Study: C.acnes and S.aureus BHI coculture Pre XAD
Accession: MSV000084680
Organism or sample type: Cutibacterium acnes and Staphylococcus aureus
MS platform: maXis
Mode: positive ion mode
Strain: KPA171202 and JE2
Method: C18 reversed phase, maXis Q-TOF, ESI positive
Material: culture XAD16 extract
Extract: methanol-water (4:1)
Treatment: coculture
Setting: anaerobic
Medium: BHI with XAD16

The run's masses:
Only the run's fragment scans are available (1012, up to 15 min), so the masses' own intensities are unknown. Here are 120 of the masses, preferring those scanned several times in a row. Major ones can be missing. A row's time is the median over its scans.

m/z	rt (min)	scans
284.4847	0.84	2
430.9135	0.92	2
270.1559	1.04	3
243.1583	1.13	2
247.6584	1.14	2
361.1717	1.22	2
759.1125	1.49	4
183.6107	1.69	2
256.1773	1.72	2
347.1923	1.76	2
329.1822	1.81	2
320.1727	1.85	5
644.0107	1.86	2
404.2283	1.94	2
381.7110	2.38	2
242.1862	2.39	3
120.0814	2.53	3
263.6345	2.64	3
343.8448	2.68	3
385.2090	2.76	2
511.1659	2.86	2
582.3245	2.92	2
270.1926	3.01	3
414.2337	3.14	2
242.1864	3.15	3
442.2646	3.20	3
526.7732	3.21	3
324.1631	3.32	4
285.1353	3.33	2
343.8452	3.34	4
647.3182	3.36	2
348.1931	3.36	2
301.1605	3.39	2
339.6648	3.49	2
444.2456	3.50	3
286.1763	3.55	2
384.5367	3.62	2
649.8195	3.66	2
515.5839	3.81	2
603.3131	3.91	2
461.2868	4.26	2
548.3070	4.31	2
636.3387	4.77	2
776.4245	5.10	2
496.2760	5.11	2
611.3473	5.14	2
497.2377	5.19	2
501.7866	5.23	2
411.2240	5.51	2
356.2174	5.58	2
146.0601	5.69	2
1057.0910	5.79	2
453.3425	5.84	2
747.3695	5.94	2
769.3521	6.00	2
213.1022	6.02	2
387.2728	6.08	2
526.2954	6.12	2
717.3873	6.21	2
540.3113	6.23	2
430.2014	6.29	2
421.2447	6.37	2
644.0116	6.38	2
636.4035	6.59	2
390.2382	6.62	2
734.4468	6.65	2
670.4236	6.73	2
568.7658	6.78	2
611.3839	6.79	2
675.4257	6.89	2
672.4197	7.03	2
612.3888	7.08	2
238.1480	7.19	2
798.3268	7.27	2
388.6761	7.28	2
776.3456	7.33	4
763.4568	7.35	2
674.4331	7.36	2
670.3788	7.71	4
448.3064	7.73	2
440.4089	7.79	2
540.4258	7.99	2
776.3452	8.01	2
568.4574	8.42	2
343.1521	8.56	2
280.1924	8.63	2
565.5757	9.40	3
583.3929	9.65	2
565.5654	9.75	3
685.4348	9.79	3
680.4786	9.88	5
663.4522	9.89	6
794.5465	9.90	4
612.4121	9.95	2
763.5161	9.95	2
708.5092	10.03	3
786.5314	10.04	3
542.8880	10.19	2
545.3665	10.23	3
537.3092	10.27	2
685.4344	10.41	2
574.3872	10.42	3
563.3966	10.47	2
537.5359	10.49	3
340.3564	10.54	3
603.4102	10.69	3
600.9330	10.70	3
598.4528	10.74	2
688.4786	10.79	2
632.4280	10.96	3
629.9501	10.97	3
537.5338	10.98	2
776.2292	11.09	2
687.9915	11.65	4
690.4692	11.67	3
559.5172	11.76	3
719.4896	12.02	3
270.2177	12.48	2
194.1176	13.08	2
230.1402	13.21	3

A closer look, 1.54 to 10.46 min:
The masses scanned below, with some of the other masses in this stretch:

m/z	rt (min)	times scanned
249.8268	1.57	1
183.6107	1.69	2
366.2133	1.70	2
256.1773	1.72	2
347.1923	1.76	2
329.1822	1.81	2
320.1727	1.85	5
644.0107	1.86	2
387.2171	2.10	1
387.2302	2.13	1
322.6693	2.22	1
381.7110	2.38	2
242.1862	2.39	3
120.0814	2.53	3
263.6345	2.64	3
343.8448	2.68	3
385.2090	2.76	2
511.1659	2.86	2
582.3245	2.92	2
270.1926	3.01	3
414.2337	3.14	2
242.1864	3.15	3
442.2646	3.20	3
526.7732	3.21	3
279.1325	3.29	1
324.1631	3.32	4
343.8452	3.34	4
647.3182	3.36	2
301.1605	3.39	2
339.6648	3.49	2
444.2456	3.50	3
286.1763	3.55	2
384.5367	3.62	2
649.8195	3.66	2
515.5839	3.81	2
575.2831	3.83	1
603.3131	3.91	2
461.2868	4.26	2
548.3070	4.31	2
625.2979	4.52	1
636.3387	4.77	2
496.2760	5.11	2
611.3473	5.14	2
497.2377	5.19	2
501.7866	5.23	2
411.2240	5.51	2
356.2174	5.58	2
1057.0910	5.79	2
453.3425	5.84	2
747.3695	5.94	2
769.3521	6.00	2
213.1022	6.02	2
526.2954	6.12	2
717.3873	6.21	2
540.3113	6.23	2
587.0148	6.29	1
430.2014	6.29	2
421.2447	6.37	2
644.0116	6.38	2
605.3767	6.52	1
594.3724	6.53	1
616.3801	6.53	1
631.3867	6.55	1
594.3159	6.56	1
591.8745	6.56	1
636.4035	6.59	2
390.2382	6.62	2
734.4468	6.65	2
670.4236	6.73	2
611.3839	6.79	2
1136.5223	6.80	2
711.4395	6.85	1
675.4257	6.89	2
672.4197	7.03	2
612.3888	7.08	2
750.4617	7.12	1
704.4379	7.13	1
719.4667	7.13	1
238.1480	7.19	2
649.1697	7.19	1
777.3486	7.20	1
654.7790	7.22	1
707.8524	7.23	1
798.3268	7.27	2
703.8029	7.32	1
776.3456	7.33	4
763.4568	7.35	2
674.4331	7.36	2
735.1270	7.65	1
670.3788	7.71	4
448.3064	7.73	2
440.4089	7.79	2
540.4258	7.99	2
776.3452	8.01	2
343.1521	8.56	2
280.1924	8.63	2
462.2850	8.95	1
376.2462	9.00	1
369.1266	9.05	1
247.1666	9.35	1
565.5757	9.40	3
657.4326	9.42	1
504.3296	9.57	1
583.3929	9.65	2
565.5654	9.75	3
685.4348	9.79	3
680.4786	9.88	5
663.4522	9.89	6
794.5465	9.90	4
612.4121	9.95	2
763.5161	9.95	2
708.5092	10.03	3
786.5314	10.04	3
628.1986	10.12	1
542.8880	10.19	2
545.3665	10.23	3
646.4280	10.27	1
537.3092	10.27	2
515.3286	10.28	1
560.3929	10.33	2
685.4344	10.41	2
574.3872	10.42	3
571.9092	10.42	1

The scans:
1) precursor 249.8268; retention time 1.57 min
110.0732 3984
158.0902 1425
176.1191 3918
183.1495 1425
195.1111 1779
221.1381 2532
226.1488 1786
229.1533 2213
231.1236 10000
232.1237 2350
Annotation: Unknown.

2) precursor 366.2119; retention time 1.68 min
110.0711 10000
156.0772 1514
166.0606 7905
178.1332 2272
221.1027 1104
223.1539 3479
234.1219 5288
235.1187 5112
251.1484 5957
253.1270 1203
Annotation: Small ions: 166.0606 C7H8N3O2+, 110.0711 C5H8N3+.

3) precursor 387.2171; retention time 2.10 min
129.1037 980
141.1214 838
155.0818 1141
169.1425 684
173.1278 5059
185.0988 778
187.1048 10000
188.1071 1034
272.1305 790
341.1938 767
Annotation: Small ions: 155.0818 C7H11N2O2+.

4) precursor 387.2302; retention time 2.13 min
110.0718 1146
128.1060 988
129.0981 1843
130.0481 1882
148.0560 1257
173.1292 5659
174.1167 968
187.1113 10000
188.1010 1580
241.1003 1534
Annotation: Not annotated.

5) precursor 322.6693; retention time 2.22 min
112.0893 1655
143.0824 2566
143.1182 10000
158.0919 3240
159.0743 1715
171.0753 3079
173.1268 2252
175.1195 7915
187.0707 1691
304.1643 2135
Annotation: Unassigned.

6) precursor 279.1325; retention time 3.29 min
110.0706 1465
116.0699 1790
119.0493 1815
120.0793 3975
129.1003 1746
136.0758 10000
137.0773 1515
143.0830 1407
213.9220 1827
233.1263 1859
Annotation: Ion C14H19N2O4+, likely [M+H]+ of C14H18N2O4; structure open. Likely class: Carboxylic acids and derivatives. A better scan would help confirm this.
Peaks:
116.0699: C5H10NO2+
119.0493: C8H7O+
136.0758: C8H10NO+

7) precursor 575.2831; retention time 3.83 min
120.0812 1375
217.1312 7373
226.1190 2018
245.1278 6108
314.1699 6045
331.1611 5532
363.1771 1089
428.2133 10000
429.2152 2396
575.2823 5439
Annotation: [M+H]+ of C27H38N6O8; probably NC(=O)CCC(NC(=O)C1CCCN1C(=O)C1CCCN1C(=O)C(N)Cc1ccccc1)C(=O)NC(CO)C(=O)O or a near isomer. Likely class: Polypeptides.
Peaks:
120.0812: C8H10N+
226.1190: C10H16N3O3+
331.1611: C13H23N4O6+
428.2133: C18H30N5O7+
575.2823: C27H39N6O8+ precursor

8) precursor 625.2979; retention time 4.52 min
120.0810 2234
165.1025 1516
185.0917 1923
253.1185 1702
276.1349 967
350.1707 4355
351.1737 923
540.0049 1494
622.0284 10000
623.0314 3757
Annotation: Ion C31H41N6O8+, likely [M+H]+ of C31H40N6O8; structure open. Some main peaks are unassigned, so the spectrum may be mixed.

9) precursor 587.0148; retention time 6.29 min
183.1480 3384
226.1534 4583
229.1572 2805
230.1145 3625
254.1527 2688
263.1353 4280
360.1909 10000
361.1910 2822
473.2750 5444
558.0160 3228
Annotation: Not annotated.

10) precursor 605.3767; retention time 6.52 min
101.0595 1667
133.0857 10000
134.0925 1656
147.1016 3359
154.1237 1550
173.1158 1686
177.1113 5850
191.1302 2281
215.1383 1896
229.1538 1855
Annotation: Small ions: 154.1237 C9H16NO+.

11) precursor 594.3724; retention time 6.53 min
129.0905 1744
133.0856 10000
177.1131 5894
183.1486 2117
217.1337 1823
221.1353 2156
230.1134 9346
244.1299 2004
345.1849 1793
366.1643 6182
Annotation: Not annotated.

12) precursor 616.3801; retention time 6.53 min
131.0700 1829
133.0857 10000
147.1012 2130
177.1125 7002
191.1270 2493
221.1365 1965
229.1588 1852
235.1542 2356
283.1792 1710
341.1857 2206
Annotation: Candidate ion formulas, none certain: C30H54N3O10+ 0.33.

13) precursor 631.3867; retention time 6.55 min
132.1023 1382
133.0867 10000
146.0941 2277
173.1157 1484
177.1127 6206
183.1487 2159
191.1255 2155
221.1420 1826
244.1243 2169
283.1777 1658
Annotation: Small ions: 133.0867 C6H13O3+, 132.1023 C6H14NO2+.

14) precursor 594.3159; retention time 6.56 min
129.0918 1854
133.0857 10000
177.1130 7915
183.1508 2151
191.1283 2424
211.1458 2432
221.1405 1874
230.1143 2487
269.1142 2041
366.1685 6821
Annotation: Tentative composition C28H44N5O9+. A better scan would help confirm this.
Peaks:
129.0918: C7H13O2+
133.0857: C6H13O3+
191.1283: C9H19O4+
221.1405: C11H17N4O+
230.1143: C9H16N3O4+
269.1142: C12H17N2O5+

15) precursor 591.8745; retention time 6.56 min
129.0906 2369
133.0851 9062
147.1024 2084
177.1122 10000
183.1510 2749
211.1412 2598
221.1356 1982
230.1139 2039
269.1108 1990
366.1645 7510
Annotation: Small ions: 147.1024 C7H15O3+.

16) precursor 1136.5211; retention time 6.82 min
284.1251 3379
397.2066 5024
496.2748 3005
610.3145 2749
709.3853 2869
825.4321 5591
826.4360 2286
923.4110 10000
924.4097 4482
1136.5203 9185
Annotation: Unknown.

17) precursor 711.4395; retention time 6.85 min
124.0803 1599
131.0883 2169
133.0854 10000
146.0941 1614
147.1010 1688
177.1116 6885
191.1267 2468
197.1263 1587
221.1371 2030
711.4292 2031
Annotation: Unknown.

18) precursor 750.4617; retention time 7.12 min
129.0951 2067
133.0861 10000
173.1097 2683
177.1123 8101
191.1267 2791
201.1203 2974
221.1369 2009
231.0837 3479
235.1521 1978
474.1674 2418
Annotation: No annotation.

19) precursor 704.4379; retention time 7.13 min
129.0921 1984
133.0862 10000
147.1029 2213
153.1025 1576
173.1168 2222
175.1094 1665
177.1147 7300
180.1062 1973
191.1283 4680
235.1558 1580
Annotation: Small ions: 153.1025 C8H13N2O+, 133.0862 C6H13O3+, 129.0921 C7H13O2+.

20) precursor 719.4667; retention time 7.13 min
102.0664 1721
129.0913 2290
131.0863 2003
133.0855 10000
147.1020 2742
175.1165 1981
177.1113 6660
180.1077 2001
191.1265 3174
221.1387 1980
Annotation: Small ions: 147.1020 C7H15O3+, 131.0863 C10H11+, 129.0913 C7H13O2+, 102.0664 C3H8N3O+.

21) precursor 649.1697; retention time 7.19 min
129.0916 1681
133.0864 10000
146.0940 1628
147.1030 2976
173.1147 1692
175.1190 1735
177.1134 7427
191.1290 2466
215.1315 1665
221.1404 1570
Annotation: Tentative composition C29H26N10NaO5S+.
Peaks:
129.0916: C7H13O2+
146.0940: C8H13NNa+
175.1190: C6H15N4O2+

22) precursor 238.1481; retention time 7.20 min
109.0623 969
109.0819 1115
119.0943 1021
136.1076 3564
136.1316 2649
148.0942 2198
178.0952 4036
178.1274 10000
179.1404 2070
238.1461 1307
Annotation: Neutral losses: C2H4O2 to 178.1274.

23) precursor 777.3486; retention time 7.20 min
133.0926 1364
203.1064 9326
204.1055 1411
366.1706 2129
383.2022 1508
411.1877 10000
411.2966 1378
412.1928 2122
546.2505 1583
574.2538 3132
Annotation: Ion C35H50N7O13+, likely [M+H]+ of C35H49N7O13; structure open. The selected precursor is its M+1 isotope peak.

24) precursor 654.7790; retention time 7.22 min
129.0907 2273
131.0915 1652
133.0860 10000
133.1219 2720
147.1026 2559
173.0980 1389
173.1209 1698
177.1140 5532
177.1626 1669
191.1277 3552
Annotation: Small ions: 147.1026 C7H15O3+, 133.1219 C7H17O2+.

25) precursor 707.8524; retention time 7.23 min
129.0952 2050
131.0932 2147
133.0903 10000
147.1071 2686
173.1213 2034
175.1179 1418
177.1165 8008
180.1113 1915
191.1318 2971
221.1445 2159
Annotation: No confident match or formula.

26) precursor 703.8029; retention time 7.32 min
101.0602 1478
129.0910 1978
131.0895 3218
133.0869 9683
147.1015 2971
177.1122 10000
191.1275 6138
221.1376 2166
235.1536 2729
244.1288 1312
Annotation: Small ions: 133.0869 C6H13O3+, 101.0602 C5H9O2+.

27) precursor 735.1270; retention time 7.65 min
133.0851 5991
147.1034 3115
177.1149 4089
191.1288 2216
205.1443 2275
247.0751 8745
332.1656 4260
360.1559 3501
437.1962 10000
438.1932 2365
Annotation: Unassigned.

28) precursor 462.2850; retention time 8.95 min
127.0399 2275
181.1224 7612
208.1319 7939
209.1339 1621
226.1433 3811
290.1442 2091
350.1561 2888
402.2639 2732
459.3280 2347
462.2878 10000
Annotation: Tentative composition C26H40NO6+.
Peaks:
127.0399: C6H7O3+
181.1224: C11H17O2+
226.1433: C12H20NO3+
402.2639: C24H36NO4+ loss of C2H4O2
462.2878: C26H40NO6+ precursor

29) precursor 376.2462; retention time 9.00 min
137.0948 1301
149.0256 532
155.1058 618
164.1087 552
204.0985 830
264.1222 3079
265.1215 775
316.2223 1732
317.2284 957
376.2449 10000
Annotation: Tentative composition C20H35NNaO4+. A better scan would help confirm this.

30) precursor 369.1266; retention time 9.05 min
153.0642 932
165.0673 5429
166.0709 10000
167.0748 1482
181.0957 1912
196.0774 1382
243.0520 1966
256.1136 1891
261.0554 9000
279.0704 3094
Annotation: Tentative composition C21H22O4P+. A better scan would help confirm this.

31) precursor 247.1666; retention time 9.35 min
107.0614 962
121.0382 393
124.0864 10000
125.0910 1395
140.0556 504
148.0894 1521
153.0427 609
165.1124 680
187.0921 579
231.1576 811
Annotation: Composition C12H19N6+; not identified further. A better scan would help confirm this.
Peaks:
107.0614: C6H7N2+
124.0864: C6H10N3+

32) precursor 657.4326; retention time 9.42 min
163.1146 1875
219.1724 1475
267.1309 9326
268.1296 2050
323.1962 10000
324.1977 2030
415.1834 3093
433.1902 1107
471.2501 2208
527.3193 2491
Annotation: Tentative composition C39H61O8+. A better scan would help confirm this. Some main peaks are unassigned, so the spectrum may be mixed.

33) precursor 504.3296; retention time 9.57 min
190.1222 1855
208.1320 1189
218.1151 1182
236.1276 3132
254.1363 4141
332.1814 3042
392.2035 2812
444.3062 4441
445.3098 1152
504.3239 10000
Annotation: Unknown.

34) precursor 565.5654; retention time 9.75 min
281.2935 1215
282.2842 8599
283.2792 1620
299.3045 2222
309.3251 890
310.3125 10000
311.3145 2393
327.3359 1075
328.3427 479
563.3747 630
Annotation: Tentative composition C36H73N2O2+. This spectrum alone may not be enough to confirm it.

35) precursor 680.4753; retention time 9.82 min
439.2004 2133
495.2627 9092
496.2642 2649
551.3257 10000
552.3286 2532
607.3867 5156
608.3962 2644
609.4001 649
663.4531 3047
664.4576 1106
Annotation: Neutral losses: NH3 to 663.4531. Candidate ion formulas, none certain: C35H70NO9S+ 0.56. Under C35H70NO9S+: fragments: 663.4531 C35H67O9S+, 607.3867 C31H59O9S+, 551.3257 C27H51O9S+, 495.2627 C23H43O9S+, 439.2004 C19H35O9S+.

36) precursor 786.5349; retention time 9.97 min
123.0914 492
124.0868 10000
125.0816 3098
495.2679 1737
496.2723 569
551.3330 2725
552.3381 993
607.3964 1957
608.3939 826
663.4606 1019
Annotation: Small ions: 125.0816 C5H9N4+, 124.0868 C6H10N3+.

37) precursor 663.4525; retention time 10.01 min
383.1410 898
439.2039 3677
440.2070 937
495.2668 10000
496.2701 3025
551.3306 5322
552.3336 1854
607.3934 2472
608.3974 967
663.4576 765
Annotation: Putatively Tris(2,4-di-tert-butylphenyl)phosphate (C42H63O4P, [M+H]+): CC(C)(C)c1ccc(OP(=O)(Oc2ccc(C(C)(C)C)cc2C(C)(C)C)Oc2ccc(C(C)(C)C)cc2C(C)(C)C)c(C(C)(C)C)c1. Class: Organic phosphoric acids and derivatives.
Peaks:
383.1410: C22H24O4P+
439.2039: C26H32O4P+
495.2668: C30H40O4P+
551.3306: C34H48O4P+
607.3934: C38H56O4P+ loss of C4H8
663.4576: C42H64O4P+ precursor

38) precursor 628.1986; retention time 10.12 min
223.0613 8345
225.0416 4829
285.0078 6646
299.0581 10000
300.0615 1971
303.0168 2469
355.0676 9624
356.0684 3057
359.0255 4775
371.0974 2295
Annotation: Likely siloxane background ion.

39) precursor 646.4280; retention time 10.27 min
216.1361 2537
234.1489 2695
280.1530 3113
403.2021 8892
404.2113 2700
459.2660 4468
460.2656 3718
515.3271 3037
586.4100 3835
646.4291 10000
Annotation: Ion C35H61NNaO8+, likely [M+Na]+ of C35H61NO8; structure open. A better scan would help confirm this.
Peaks:
216.1361: C12H19NNaO+
234.1489: C14H20NO2+
280.1530: C13H23NNaO4+
460.2656: C24H39NNaO6+
586.4100: C33H57NNaO6+ loss of C2H4O2
646.4291: C35H61NNaO8+ precursor

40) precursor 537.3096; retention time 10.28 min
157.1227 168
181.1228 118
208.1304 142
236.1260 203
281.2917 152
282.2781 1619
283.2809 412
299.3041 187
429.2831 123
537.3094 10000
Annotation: Tentative composition C31H47NaO4P+. Another ion of the same compound would help confirm this.

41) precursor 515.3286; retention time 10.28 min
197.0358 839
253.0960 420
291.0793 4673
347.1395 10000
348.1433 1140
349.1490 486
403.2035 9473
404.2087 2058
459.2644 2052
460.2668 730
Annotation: Ion C31H48O4P+, likely [M+H]+ of C31H47O4P; structure open.
Peaks:
197.0358: C9H10O3P+
291.0793: C15H16O4P+
347.1395: C19H24O4P+
403.2035: C23H32O4P+
459.2644: C27H40O4P+ loss of C4H8
Chance of each structure for C31H47O4P [M+H]+:
CC(=O)CP(=O)(Oc1ccc(C(C)(C)C)cc1C(C)(C)C)Oc1ccc(C(C)(C)C)cc1C(C)(C)C (in silico) 0.06
CC(C)(C)c1cc2c(c(C(C)(C)C)c1)OP(=O)(O)Oc1c(cc(C(C)(C)C)cc1C(C)(C)C)CCC2 0.06
other 0.88

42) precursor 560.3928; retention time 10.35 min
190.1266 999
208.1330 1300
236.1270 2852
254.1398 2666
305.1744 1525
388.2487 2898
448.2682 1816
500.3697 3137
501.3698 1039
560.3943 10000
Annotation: Ion C31H55NNaO6+, likely [M+Na]+ of C31H55NO6; structure open.
Peaks:
208.1330: C12H18NO2+
236.1270: C11H19NNaO3+
254.1398: C13H20NO4+
448.2682: C23H39NNaO6+
500.3697: C29H51NNaO4+ loss of C2H4O2
560.3943: C31H55NNaO6+ precursor

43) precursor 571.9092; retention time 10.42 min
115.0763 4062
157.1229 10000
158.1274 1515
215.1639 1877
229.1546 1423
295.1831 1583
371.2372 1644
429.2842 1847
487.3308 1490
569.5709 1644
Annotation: Small ions: 157.1229 C9H17O2+, 115.0763 C6H11O2+.

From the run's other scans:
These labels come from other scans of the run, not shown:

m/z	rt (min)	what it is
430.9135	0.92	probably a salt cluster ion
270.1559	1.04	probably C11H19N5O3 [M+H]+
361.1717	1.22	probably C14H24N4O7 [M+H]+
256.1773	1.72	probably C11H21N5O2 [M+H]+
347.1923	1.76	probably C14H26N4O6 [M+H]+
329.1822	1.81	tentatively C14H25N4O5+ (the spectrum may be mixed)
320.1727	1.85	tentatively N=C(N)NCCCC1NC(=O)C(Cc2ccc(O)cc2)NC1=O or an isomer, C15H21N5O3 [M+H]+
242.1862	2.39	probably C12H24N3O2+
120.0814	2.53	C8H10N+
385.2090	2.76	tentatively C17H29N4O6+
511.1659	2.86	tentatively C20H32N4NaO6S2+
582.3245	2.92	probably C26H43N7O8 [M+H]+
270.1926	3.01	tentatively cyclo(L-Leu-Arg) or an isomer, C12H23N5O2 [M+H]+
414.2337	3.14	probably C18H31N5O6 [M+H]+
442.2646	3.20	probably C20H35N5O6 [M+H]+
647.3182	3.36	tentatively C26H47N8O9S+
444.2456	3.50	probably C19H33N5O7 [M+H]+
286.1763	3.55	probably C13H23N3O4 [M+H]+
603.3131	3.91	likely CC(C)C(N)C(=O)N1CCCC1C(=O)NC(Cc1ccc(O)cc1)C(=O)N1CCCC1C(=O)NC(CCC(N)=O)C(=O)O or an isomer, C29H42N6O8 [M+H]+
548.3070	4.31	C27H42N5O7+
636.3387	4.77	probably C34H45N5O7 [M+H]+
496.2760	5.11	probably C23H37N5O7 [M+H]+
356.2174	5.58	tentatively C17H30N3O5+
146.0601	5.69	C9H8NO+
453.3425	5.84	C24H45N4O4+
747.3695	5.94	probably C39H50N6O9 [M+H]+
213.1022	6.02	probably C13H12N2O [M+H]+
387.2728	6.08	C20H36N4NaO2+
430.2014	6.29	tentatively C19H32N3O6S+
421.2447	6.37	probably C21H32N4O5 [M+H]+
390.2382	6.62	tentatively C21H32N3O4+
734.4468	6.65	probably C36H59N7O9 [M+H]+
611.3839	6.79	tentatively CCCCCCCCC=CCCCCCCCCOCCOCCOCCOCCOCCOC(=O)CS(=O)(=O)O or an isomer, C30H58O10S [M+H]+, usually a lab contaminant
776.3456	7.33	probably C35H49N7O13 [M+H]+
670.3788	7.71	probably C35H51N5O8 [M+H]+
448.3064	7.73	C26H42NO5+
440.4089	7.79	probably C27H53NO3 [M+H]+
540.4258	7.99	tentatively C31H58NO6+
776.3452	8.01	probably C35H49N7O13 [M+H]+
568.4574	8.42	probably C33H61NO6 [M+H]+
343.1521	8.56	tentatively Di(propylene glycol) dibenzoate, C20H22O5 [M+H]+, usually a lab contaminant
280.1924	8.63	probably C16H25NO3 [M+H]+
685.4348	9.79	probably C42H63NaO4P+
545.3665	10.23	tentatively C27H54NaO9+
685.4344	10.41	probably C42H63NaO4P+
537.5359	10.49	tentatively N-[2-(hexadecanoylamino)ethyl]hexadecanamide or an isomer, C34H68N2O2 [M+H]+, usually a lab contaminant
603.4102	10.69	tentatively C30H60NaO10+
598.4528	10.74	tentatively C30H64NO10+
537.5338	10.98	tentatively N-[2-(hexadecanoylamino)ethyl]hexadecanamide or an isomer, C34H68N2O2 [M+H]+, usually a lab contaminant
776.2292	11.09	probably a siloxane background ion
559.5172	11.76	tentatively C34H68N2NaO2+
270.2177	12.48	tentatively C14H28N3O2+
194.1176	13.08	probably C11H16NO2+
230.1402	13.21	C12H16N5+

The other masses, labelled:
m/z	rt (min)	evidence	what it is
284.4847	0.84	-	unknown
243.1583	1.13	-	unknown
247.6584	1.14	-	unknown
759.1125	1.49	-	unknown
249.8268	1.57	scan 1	unknown
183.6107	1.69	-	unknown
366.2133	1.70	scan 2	unknown
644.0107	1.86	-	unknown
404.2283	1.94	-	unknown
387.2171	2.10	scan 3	unknown
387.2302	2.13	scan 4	unknown
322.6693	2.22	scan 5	unknown
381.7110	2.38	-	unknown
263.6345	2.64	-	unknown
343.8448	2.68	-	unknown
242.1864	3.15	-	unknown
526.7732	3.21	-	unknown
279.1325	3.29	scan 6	probably C14H18N2O4 [M+H]+
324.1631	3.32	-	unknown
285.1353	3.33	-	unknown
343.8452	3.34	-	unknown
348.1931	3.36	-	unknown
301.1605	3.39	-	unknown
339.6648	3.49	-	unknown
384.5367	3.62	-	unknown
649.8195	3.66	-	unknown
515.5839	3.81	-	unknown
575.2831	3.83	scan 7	likely NC(=O)CCC(NC(=O)C1CCCN1C(=O)C1CCCN1C(=O)C(N)Cc1ccccc1)C(=O)NC(CO)C(=O)O or an isomer, C27H38N6O8 [M+H]+
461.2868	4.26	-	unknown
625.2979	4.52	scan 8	probably C31H40N6O8 [M+H]+ (the spectrum may be mixed)
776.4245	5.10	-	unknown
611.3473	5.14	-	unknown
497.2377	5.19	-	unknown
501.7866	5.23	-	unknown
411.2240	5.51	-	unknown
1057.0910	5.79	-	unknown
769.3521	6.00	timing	probably [M+Na]+ of the molecule that gives 747.3695 (C39H50N6O9)
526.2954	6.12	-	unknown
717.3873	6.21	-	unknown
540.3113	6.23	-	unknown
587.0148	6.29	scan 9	unknown
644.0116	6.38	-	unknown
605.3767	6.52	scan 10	unknown
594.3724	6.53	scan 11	unknown
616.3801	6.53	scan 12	unknown
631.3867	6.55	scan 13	unknown
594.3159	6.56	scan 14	tentatively C28H44N5O9+
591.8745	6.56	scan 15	unknown
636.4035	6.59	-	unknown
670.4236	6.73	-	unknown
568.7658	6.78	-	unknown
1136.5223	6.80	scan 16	unknown
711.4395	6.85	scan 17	unknown
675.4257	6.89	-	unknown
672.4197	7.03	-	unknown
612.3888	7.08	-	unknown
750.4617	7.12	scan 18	unknown
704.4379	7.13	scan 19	unknown
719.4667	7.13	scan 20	unknown
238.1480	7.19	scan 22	unknown
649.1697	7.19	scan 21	tentatively C29H26N10NaO5S+
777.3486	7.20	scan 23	perhaps an isotope peak of C35H50N7O13+
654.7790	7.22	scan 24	unknown
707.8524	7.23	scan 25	unknown
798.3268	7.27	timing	probably [M+Na]+ of the molecule that gives 776.3456 (C35H49N7O13)
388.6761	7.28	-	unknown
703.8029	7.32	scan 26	unknown
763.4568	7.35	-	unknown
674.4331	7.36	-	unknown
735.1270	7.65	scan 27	unknown
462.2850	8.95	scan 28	tentatively C26H40NO6+
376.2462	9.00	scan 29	tentatively C20H35NNaO4+
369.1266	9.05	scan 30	tentatively C21H22O4P+
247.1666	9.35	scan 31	probably C12H19N6+
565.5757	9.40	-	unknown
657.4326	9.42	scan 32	tentatively C39H61O8+ (the spectrum may be mixed)
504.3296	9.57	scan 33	unknown
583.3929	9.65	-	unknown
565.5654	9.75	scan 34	tentatively C36H73N2O2+
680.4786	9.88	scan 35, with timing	probably [M+NH4]+ of the molecule that gives 663.4522 (putatively Tris(2,4-di-tert-butylphenyl)phosphate), usually a lab contaminant
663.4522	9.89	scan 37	putatively Tris(2,4-di-tert-butylphenyl)phosphate, C42H63O4P [M+H]+, usually a lab contaminant
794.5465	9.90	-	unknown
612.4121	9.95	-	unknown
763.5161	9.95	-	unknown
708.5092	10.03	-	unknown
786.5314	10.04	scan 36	unknown
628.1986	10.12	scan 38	probably a siloxane background ion
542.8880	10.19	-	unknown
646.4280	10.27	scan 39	probably C35H61NO8 [M+Na]+
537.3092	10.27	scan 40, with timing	probably [M+Na]+ of the molecule that gives 515.3286 (C31H47O4P)
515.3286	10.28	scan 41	probably C31H47O4P [M+H]+
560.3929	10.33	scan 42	probably C31H55NO6 [M+Na]+
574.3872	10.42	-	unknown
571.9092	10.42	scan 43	unknown
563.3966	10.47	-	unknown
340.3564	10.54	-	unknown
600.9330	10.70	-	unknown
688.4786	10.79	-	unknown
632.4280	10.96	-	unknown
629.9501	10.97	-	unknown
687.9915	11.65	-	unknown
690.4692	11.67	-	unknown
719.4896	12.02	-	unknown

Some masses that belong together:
- At 5.94 min, 2 masses probably come from one molecule, C39H50N6O9: 747.3695 [M+H]+ and 769.3521 [M+Na]+.
- At 7.33 min, 2 masses probably come from one molecule, C35H49N7O13: 776.3456 [M+H]+ and 798.3268 [M+Na]+.
- At 9.89 min, 2 masses probably come from one molecule, putatively Tris(2,4-di-tert-butylphenyl)phosphate (C42H63O4P), usually a lab contaminant: 663.4522 [M+H]+ and 680.4786 [M+NH4]+.
- At 10.28 min, 2 masses probably come from one molecule, C31H47O4P: 515.3286 [M+H]+ and 537.3092 [M+Na]+.